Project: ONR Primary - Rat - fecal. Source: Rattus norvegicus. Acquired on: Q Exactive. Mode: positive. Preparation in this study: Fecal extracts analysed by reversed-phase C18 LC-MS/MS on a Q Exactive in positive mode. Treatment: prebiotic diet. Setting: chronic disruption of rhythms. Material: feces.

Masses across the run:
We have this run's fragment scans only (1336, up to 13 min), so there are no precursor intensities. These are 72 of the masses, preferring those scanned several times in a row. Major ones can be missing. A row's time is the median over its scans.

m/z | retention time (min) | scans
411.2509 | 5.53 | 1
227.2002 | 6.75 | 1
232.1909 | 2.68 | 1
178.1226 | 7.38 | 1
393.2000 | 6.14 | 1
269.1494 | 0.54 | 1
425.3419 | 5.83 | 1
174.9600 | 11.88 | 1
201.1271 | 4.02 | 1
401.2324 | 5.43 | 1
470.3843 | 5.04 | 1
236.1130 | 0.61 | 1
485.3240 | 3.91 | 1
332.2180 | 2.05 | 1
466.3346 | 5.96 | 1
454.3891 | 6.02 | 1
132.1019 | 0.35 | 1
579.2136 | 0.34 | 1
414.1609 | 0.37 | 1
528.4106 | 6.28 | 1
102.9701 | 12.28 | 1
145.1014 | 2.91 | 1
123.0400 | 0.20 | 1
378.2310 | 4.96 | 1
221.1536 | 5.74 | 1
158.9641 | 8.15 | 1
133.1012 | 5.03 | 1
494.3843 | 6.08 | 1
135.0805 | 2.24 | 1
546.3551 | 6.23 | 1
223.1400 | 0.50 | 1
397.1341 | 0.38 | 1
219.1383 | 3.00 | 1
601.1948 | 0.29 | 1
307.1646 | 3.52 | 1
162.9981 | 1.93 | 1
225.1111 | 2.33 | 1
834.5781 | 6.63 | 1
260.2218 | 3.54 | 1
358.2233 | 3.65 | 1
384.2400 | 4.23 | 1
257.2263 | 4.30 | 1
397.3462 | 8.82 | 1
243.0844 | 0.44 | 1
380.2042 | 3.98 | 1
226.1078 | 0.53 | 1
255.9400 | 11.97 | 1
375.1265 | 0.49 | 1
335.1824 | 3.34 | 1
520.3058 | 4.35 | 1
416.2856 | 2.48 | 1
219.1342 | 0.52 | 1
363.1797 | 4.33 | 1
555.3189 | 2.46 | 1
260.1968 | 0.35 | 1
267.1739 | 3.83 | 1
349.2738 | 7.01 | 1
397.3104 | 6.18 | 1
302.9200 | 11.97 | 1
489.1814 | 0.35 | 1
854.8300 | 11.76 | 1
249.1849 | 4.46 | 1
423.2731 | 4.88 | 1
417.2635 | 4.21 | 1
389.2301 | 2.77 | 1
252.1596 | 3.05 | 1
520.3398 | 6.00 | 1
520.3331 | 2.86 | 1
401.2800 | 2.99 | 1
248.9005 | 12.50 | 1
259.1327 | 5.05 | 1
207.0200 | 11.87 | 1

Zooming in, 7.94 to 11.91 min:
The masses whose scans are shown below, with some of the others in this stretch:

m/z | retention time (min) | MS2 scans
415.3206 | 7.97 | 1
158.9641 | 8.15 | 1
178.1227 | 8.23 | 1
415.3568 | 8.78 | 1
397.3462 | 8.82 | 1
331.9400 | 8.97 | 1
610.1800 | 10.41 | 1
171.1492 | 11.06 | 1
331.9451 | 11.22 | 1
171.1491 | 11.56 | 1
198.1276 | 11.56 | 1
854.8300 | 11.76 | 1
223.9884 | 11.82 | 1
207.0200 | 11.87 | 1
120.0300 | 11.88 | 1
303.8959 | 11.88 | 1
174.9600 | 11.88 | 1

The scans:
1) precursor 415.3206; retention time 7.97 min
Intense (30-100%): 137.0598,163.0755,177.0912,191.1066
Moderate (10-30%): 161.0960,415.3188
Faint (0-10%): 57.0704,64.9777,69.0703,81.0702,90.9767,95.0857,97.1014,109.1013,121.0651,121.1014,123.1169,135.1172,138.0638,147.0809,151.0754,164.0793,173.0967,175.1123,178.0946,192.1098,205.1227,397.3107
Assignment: Ion formula C27H43O3+; adduct and structure open. Class: Prenol lipids.
Fragment ions: m/z 415.3188 C27H43O3+ precursor; m/z 397.3107 C27H41O2+ loss of H2O; m/z 191.1066 C12H15O2+; m/z 177.0912 C11H13O2+; m/z 175.1123 C12H15O+; m/z 163.0755 C10H11O2+; m/z 161.0960 C11H13O+; m/z 137.0598 C8H9O2+; m/z 123.1169 C9H15+; m/z 97.1014 C7H13+; m/z 95.0857 C7H11+; m/z 81.0702 C6H9+; m/z 69.0703 C5H9+

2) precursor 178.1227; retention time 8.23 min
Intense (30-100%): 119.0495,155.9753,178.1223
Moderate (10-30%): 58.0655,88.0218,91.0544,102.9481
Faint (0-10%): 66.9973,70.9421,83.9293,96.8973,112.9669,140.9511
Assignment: Ion formula C11H16NO+; adduct and structure open.
Fragment ions: m/z 178.1223 C11H16NO+ precursor; m/z 119.0495 C8H7O+ loss of C3H9N; m/z 91.0544 C7H7+ loss of C4H9NO; m/z 58.0655 C3H8N+
Candidates for C11H16NO [M]+, with the chance of each: trimethyl(phenacyl)azanium, C[N+](C)(C)CC(=O)c1ccccc1 (23%); (3-formylphenyl)methyl-trimethylazanium, C[N+](C)(C)Cc1cccc(C=O)c1 (18%); (2-formylphenyl)methyl-trimethylazanium, C[N+](C)(C)Cc1ccccc1C=O (17%); (4-formylphenyl)methyl-trimethylazanium, C[N+](C)(C)Cc1ccc(C=O)cc1 (4%); other (38%)

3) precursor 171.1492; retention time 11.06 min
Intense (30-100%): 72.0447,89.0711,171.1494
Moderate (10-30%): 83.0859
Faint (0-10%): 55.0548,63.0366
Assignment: C9H19N2O+; most likely C9H18N2O as [M+H]+. No structure assigned.
Fragment ions: m/z 171.1494 C9H19N2O+ precursor; m/z 89.0711 C3H9N2O+ loss of C6H10; m/z 83.0859 C6H11+ loss of C3H8N2O; m/z 72.0447 C3H6NO+ loss of C6H13N; m/z 55.0548 C4H7+
Candidates for C9H18N2O [M+H]+, with the chance of each: 3-Cyclohexyl-1,1-dimethylurea, CN(C)C(=O)NC1CCCCC1 (28%); other (72%)

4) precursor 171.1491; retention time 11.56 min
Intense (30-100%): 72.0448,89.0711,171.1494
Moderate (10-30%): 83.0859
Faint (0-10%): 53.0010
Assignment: C9H19N2O+; most likely C9H18N2O as [M+H]+. No structure assigned.
Fragment ions: m/z 171.1494 C9H19N2O+ precursor; m/z 89.0711 C3H9N2O+ loss of C6H10; m/z 83.0859 C6H11+ loss of C3H8N2O; m/z 72.0448 C3H6NO+ loss of C6H13N
Candidates for C9H18N2O [M+H]+, with the chance of each: 3-Cyclohexyl-1,1-dimethylurea, CN(C)C(=O)NC1CCCCC1 (28%); other (72%)

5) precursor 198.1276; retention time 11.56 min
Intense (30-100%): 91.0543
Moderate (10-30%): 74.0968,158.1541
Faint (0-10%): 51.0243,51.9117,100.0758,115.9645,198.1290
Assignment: Ion formula C14H16N+; adduct and structure open. Class: Benzene and substituted derivatives.
Fragment ions: m/z 198.1290 C14H16N+ precursor; m/z 91.0543 C7H7+

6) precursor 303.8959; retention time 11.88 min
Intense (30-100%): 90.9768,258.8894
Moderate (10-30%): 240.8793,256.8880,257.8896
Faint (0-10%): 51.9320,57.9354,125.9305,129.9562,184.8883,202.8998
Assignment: Reads as inorganic or metal-containing ion.

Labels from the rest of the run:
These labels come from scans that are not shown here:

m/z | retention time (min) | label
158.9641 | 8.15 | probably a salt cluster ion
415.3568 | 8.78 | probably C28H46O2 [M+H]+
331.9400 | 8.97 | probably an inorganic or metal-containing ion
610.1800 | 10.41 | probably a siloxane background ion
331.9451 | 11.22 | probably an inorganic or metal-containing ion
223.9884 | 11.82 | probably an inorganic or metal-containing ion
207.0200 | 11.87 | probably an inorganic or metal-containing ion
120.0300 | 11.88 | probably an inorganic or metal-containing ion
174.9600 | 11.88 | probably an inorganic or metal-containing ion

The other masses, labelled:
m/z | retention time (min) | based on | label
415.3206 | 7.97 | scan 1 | C27H43O3+
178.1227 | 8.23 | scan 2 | C11H16NO+
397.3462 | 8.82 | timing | probably [M+H-H2O]+ of the molecule that gives 415.3568 (C28H46O2)
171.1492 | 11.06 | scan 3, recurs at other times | probably C9H18N2O [M+H]+ (perhaps background, or a peak's tail)
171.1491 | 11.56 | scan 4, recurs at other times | probably C9H18N2O [M+H]+ (perhaps background, or a peak's tail)
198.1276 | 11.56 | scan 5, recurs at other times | C14H16N+ (perhaps background, or a peak's tail)
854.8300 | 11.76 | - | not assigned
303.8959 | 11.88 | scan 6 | probably an inorganic or metal-containing ion

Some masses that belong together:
- At 8.78 min, 2 masses probably come from one molecule, C28H46O2: 415.3568 [M+H]+ and 397.3462 [M+H-H2O]+.